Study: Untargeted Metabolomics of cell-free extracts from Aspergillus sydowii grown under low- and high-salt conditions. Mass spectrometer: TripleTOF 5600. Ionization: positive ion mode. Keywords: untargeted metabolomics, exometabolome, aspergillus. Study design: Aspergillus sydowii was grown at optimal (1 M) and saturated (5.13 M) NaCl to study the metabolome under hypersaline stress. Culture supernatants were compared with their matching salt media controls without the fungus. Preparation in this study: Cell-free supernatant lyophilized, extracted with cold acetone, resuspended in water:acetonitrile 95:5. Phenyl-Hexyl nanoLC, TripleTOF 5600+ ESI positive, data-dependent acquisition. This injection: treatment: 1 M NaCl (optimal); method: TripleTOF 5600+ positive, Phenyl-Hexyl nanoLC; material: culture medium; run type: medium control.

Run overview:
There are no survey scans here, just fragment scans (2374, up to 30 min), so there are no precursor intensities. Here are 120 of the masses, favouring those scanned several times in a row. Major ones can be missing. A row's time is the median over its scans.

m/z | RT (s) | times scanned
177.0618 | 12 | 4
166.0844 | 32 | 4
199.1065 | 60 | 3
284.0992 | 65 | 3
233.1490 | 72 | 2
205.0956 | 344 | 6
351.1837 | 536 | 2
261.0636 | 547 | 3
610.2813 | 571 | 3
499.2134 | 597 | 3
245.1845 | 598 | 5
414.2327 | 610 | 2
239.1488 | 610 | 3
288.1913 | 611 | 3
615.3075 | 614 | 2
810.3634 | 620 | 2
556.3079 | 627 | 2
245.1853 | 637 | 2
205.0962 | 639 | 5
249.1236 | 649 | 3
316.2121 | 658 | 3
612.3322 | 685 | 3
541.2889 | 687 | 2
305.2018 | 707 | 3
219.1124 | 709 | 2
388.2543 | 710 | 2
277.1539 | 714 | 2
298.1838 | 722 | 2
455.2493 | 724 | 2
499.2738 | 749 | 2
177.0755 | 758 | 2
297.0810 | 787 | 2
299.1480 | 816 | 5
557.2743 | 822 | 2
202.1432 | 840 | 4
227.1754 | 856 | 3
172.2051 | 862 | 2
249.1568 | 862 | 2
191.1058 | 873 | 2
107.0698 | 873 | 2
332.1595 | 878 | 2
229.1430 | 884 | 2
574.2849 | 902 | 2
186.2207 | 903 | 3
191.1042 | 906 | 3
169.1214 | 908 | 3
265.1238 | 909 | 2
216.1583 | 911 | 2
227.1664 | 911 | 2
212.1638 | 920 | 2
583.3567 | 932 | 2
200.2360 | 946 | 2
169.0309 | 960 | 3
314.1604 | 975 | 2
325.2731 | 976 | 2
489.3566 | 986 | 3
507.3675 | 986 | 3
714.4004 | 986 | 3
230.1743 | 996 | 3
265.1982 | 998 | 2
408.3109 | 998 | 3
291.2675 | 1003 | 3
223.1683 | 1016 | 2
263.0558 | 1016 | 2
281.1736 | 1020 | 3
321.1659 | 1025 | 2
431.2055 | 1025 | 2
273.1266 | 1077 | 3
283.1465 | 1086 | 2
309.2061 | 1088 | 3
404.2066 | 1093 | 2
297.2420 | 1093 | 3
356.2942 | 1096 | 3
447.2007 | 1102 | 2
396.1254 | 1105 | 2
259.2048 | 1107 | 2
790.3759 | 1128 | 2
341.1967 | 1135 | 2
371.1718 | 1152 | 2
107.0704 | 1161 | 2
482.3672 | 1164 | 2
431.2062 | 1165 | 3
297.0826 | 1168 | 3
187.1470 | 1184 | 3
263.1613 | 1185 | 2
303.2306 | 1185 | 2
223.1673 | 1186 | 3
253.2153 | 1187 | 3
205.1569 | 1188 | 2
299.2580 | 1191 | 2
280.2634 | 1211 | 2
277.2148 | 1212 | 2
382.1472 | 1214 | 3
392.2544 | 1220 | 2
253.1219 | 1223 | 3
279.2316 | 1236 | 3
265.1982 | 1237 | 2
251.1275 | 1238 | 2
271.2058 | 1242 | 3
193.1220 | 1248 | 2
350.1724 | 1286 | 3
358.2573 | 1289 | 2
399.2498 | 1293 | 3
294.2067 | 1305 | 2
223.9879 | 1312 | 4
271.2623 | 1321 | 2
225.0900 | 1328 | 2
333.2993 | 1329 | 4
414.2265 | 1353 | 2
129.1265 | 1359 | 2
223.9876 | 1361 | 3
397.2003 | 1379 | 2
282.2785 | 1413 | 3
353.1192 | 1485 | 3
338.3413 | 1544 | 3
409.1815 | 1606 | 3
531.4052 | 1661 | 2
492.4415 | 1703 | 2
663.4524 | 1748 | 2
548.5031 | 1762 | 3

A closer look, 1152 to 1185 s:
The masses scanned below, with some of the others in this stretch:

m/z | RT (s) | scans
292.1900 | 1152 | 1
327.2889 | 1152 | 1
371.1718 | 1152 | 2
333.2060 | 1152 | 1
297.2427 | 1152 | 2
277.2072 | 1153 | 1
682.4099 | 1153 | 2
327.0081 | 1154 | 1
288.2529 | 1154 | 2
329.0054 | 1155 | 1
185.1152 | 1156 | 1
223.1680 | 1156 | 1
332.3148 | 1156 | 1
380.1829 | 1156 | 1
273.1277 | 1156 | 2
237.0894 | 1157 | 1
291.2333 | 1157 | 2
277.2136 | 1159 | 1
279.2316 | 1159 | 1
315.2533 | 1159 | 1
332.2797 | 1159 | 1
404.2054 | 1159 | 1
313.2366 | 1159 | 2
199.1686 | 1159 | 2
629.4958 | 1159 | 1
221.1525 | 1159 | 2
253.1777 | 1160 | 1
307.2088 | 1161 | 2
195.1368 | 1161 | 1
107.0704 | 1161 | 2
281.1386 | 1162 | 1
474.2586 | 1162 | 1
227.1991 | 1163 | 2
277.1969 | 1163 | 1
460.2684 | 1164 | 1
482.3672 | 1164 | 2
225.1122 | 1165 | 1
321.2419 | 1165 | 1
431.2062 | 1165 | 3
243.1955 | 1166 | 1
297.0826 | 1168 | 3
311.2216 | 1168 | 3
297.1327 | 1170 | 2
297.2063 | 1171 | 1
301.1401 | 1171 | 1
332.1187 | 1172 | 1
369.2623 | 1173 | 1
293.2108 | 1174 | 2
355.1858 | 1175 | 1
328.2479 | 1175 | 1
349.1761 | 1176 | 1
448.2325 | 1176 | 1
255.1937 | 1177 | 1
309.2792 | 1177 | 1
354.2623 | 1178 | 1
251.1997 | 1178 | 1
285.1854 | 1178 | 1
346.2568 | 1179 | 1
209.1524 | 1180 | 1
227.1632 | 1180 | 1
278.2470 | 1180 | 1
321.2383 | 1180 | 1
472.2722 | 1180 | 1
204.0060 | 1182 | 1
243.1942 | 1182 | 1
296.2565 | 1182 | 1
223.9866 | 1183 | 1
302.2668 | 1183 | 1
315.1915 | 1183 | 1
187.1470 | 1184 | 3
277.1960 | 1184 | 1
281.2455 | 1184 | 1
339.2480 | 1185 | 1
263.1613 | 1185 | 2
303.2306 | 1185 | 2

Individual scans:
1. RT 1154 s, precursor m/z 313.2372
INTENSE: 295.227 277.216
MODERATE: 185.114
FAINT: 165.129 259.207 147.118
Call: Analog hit: FA 18:3;O2 | [M+H]+ | delta +2.0157 | +H2. 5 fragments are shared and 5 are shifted. Ion C18H33O4+, neutral C18H32O4. The formula is firmer than the structure.
Peaks: 147.118: C11H15+; 165.129: C11H17O+; 259.207: C18H27O+; 277.216: C18H29O2+; 295.227: C18H31O3+

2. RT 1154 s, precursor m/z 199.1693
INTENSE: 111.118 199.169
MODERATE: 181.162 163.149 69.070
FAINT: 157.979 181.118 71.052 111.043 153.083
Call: C12H23O2+; most likely C12H22O2 as [M+H]+. No structure assigned.
Peaks: 69.070: C5H9+; 111.118: C8H15+; 163.149: C12H19+; 199.169: precursor

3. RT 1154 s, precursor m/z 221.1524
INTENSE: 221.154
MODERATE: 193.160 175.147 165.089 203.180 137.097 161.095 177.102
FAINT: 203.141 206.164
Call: Ion formula C14H21O2+; adduct and structure open. A better scan would help confirm this.

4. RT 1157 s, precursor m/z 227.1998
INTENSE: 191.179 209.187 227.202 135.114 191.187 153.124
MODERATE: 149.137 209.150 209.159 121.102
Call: C14H27O2+; most likely C14H26O2 as [M+H]+. No structure assigned.

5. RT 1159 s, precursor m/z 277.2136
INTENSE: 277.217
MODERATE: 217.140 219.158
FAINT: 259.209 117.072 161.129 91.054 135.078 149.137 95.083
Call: Best ion formula, uncertain: C18H29O2+. Another ion of the same compound would help confirm this.

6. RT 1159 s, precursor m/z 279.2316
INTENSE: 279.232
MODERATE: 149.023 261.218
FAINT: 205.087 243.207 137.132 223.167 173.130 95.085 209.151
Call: Ion formula C18H31O2+; adduct and structure open.

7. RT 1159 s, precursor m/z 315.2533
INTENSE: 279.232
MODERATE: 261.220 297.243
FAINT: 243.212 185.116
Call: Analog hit: FA 18:2;O | [M+H]+ | delta +18.0106 | +H2O. (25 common, 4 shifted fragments) That gives C18H35O4+. The scaffold is a hypothesis.
Peaks: 243.212: C18H27+; 261.220: C18H29O+; 279.232: C18H31O2+; 297.243: C18H33O3+

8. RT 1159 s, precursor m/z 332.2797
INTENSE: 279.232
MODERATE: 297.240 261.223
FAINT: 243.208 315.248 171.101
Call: C18H38NO4+; most likely C18H34O4 as [M+NH4]+. No structure assigned.
Peaks: 171.101: C9H15O3+; 261.223: C18H29O+; 279.232: C18H31O2+; 297.240: C18H33O3+

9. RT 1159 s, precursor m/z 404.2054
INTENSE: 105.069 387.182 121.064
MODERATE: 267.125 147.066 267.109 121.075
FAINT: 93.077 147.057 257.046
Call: C22H30NO6+; most likely C22H26O6 as [M+NH4]+. No structure assigned.
Structure candidates for C22H26O6 [M+NH4]+, most likely first: 0.28 Cc1ccc(C2OC3COC(c4ccc(C)cc4)OC3C(C(O)CO)O2)cc1; 0.06 Cc1cccc(C2OC3COC(c4cccc(C)c4)OC3C(C(O)CO)O2)c1; 0.05 Cc1ccccc1C1OC2COC(c3ccccc3C)OC2C(C(O)CO)O1; 0.04 Cc1ccc(C2OCC(C3OC(c4ccc(C)cc4)OC3C(O)CO)O2)cc1; 0.57 none of these
Peaks: 105.069: C8H9+; 121.064: C8H9O+; 147.066: C6H11O4+; 267.125: C14H19O5+; 387.182: C22H27O6+

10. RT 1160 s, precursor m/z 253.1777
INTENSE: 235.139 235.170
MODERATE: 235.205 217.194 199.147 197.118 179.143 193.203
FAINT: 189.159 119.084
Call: Best ion formula, uncertain: C15H25O3+.

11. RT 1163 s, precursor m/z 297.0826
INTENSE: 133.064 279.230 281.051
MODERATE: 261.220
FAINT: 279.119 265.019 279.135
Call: Reads as metal adduct ion. A better scan would help confirm this.

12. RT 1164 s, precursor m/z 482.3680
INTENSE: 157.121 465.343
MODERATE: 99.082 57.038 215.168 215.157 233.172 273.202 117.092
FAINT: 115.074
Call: C24H52NO8+; most likely C24H48O8 as [M+NH4]+. No structure assigned.
Structure candidates for C24H48O8 [M+NH4]+, most likely first: 0.17 C=CCOCC(C)OCC(C)OCC(C)OCC(C)OCC(C)OCC(C)OCC(C)O (in silico); 0.03 C=CCOC(C)COC(C)COC(C)COC(C)COC(C)COC(C)COC(C)CO (in silico); 0.80 none of these
Peaks: 99.082: C6H11O+; 115.074: C6H11O2+; 117.092: C6H13O2+; 157.121: C9H17O2+; 465.343: C24H49O8+

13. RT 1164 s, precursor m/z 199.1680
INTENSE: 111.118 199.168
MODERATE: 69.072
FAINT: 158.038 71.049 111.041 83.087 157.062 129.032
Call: Ion formula C12H23O2+; adduct and structure open.
Peaks: 71.049: C4H7O+; 83.087: C6H11+; 111.118: C8H15+; 199.168: precursor

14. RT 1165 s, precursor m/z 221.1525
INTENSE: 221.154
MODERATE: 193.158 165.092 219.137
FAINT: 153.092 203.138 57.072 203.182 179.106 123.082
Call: C14H21O2+; most likely C14H20O2 as [M+H]+. No structure assigned.
Structure candidates for C14H20O2 [M+H]+, most likely first: 0.14 2,6-Di-tert-butyl-1,4-benzoquinone, CC(C)(C)C1=CC(=O)C=C(C(C)(C)C)C1=O; 0.11 3,5-Di-tert-butyl-o-benzoquinone, CC(C)(C)C1=CC(=O)C(=O)C(C(C)(C)C)=C1; 0.05 CC(C)(C)C1=CC(=O)C(C(C)(C)C)=CC1=O; 0.70 none of these
Peaks: 57.072: C4H9+; 123.082: C8H11O+; 153.092: C9H13O2+; 165.092: C10H13O2+; 179.106: C11H15O2+; 193.158: C13H21O+; 221.154: precursor

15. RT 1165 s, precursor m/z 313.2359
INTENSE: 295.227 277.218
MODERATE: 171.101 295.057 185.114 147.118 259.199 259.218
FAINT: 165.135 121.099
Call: C18H33O4+; most likely C18H32O4 as [M+H]+. No structure assigned.
Peaks: 147.118: C11H15+; 171.101: C9H15O3+; 277.218: C18H29O2+; 295.227: C18H31O3+

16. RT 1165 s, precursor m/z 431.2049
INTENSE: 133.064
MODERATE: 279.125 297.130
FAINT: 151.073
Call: C24H31O7+; most likely C24H30O7 as [M+H]+. No structure assigned. Likely class: Benzene and substituted derivatives.
Peaks: 133.064: C9H9O+; 279.125: C15H19O5+; 297.130: C22H17O+

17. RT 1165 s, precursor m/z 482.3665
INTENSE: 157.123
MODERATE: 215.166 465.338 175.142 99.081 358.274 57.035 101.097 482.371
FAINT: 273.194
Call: C24H52NO8+; most likely C24H48O8 as [M+NH4]+. No structure assigned.
Structure candidates for C24H48O8 [M+NH4]+, most likely first: 0.17 C=CCOCC(C)OCC(C)OCC(C)OCC(C)OCC(C)OCC(C)OCC(C)O (in silico); 0.03 C=CCOC(C)COC(C)COC(C)COC(C)COC(C)COC(C)COC(C)CO (in silico); 0.80 none of these
Peaks: 99.081: C6H11O+; 101.097: C6H13O+; 157.123: C9H17O2+; 215.166: C12H23O3+; 465.338: C24H49O8+; 482.371: precursor

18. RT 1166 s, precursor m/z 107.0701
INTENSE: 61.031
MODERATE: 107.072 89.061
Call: C4H11O3+; most likely C4H10O3 as [M+H]+. No structure assigned. Much of the strong signal is not assigned to this ion.

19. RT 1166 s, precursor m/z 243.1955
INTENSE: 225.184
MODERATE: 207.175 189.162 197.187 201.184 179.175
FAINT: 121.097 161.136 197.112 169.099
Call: C14H27O3+; most likely C14H26O3 as [M+H]+. No structure assigned.
Peaks: 189.162: C14H21+; 201.184: C12H25O2+; 207.175: C14H23O+; 225.184: C14H25O2+

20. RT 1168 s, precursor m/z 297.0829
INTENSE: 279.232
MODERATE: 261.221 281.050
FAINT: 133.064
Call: Reads as siloxane background ion. A better scan would help confirm this.

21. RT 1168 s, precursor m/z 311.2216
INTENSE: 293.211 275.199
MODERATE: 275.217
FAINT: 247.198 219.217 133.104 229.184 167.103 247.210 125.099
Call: C18H31O4+; most likely C18H30O4 as [M+H]+. No structure assigned.
Peaks: 275.199: C18H27O2+; 293.211: C18H29O3+

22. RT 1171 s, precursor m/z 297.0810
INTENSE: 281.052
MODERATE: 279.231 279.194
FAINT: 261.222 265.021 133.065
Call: Reads as siloxane background ion.

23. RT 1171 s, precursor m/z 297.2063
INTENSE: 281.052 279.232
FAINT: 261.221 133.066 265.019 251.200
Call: Reads as siloxane background ion.

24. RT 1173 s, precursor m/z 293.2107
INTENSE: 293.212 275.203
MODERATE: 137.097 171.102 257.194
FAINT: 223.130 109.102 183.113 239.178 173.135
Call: Ion formula C18H29O3+; adduct and structure open.
Peaks: 109.102: C8H13+; 137.097: C9H13O+; 171.102: C9H15O3+; 173.135: C13H17+; 239.178: C18H23+; 275.203: C18H27O2+; 293.212: precursor

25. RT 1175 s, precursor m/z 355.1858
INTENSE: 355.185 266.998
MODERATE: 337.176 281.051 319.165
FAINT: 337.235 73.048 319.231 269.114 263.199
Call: Best ion formula, uncertain: C20H28NaO4+. Another ion of the same compound would help confirm this.

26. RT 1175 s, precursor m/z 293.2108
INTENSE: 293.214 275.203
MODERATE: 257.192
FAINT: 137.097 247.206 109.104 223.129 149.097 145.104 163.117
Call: Ion formula C18H29O3+; adduct and structure open.
Peaks: 137.097: C9H13O+; 149.097: C10H13O+; 247.206: C17H27O+; 257.192: C18H25O+; 275.203: C18H27O2+; 293.214: precursor

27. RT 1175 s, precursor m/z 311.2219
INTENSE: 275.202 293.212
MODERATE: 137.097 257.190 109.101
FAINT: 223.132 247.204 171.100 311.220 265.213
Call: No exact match. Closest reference: FA 18:2;O ([M+H]+ 297.2424), shifted by +13.9793 (+O -H2). (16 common, 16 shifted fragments) Ion C18H31O4+, neutral C18H30O4. Treat the relationship as a lead only.
Peaks: 109.101: C8H13+; 137.097: C9H13O+; 223.132: C13H19O3+; 247.204: C17H27O+; 257.190: C18H25O+; 275.202: C18H27O2+; 293.212: C18H29O3+; 311.220: precursor

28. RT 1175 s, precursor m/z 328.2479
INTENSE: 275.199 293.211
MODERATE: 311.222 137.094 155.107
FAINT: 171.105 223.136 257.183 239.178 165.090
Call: Ion formula C18H34NO4+; adduct and structure open.
Peaks: 155.107: C9H15O2+; 165.090: C10H13O2+; 239.178: C18H23+; 275.199: C18H27O2+; 293.211: C18H29O3+; 311.222: C18H31O4+

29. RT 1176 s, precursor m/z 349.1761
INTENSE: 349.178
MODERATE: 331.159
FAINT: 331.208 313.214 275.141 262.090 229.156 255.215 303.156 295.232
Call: Best ion formula, uncertain: C18H30KO4+. Another ion of the same compound would help confirm this.

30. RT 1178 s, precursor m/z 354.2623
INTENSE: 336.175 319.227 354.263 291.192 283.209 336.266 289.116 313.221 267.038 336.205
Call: Best ion formula, uncertain: C20H36NO4+.

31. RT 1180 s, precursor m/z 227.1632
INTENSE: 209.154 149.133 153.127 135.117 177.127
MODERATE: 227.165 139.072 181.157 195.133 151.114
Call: Ion formula C13H23O3+; adduct and structure open.
Peaks: 135.117: C10H15+; 149.133: C11H17+; 153.127: C10H17O+; 177.127: C12H17O+; 181.157: C12H21O+; 209.154: C13H21O2+; 227.165: precursor

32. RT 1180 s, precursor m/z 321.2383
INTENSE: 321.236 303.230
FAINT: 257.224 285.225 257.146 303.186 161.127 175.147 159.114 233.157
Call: Losses from the precursor: H2O to 303.230. Candidate ion formulas, none certain: C20H33O3+ 0.66; C15H33N2O5+ 0.23. Top candidate: [M+H]+ of C20H32O3. If C20H33O3+: peaks explained: 303.230 C20H31O2+, 285.225 C20H29O+, 257.224 C19H29+, 175.147 C13H19+.

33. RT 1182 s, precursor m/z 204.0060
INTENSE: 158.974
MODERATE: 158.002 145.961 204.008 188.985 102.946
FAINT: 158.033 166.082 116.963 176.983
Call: Reads as inorganic or metal-containing ion.

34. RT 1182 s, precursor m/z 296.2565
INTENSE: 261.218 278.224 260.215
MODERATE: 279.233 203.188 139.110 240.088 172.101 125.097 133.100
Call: Best ion formula, uncertain: C18H34NO2+.

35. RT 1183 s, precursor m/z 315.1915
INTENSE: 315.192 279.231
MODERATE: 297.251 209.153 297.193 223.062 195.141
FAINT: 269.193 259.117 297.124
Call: Best ion formula, uncertain: C18H28NaO3+. Another ion of the same compound would help confirm this.

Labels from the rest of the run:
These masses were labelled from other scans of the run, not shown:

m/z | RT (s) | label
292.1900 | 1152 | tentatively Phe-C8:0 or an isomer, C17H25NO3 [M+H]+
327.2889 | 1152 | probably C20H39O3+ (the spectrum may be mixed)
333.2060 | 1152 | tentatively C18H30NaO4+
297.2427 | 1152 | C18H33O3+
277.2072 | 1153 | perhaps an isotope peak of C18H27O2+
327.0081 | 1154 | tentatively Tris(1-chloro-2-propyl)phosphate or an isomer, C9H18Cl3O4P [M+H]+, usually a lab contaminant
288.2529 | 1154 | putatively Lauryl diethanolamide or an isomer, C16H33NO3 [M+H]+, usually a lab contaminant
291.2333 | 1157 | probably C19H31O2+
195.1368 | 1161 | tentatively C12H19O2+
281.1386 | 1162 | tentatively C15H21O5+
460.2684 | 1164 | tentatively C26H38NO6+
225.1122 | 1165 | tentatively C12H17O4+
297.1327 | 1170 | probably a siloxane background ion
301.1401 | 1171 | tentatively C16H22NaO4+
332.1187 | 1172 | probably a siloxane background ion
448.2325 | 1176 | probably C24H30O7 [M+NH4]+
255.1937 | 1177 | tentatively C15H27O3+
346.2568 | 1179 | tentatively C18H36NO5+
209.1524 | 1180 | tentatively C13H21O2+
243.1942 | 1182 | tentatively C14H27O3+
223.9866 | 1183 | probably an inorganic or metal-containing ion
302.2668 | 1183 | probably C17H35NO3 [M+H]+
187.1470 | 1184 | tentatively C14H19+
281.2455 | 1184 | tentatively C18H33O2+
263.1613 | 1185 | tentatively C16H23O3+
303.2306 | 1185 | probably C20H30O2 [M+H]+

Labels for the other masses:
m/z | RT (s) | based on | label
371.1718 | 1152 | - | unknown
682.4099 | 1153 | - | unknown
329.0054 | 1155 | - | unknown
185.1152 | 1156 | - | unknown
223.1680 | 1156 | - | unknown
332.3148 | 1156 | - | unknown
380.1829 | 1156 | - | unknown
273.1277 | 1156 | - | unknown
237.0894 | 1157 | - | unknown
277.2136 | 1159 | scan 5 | tentatively C18H29O2+
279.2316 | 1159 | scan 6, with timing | probably [M+H-2H2O]+ of the molecule that gives 332.2797 (C18H34O4)
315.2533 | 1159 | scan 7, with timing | probably [M+H]+ of the molecule that gives 332.2797 (C18H34O4)
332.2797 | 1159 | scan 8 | probably C18H34O4 [M+NH4]+
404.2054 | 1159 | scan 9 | probably C22H26O6 [M+NH4]+
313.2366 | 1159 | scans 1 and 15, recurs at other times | probably C18H32O4 [M+H]+ (perhaps background, or a peak's tail)
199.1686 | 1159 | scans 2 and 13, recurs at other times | probably C12H22O2 [M+H]+ (perhaps background, or a peak's tail)
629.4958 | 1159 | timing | probably [2M+H]+ of the molecule that gives 332.2797 (C18H34O4)
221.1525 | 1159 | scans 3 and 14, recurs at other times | probably C14H20O2 [M+H]+ (perhaps background, or a peak's tail)
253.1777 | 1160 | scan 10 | tentatively C15H25O3+
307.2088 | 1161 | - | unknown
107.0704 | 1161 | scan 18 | probably C4H10O3 [M+H]+ (the spectrum may be mixed)
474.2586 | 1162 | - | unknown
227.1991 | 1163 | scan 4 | probably C14H26O2 [M+H]+
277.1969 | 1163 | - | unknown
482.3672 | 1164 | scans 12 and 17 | probably C24H48O8 [M+NH4]+
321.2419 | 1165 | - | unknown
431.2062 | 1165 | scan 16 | probably C24H30O7 [M+H]+
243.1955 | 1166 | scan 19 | probably C14H26O3 [M+H]+
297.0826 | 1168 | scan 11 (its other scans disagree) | probably a metal adduct ion
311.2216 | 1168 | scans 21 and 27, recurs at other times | probably C18H30O4 [M+H]+ (perhaps background, or a peak's tail)
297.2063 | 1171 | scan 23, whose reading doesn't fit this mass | unknown
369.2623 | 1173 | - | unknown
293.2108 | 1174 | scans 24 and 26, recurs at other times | C18H29O3+ (perhaps background, or a peak's tail)
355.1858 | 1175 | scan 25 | tentatively C20H28NaO4+
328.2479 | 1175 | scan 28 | C18H34NO4+
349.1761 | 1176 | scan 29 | tentatively C18H30KO4+
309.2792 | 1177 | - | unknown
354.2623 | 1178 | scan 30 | tentatively C20H36NO4+
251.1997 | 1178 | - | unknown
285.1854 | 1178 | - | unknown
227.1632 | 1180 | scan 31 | C13H23O3+
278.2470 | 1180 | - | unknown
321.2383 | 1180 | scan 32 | unknown
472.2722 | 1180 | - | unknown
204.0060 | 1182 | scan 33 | probably an inorganic or metal-containing ion
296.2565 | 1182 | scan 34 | tentatively C18H34NO2+
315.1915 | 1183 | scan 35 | tentatively C18H28NaO3+
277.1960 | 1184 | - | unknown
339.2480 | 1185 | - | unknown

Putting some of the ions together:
- At 1159 s, 4 masses probably come from one molecule, C18H34O4: 332.2797 [M+NH4]+, 315.2533 [M+H]+, 279.2316 [M+H-2H2O]+ and 629.4958 [2M+H]+.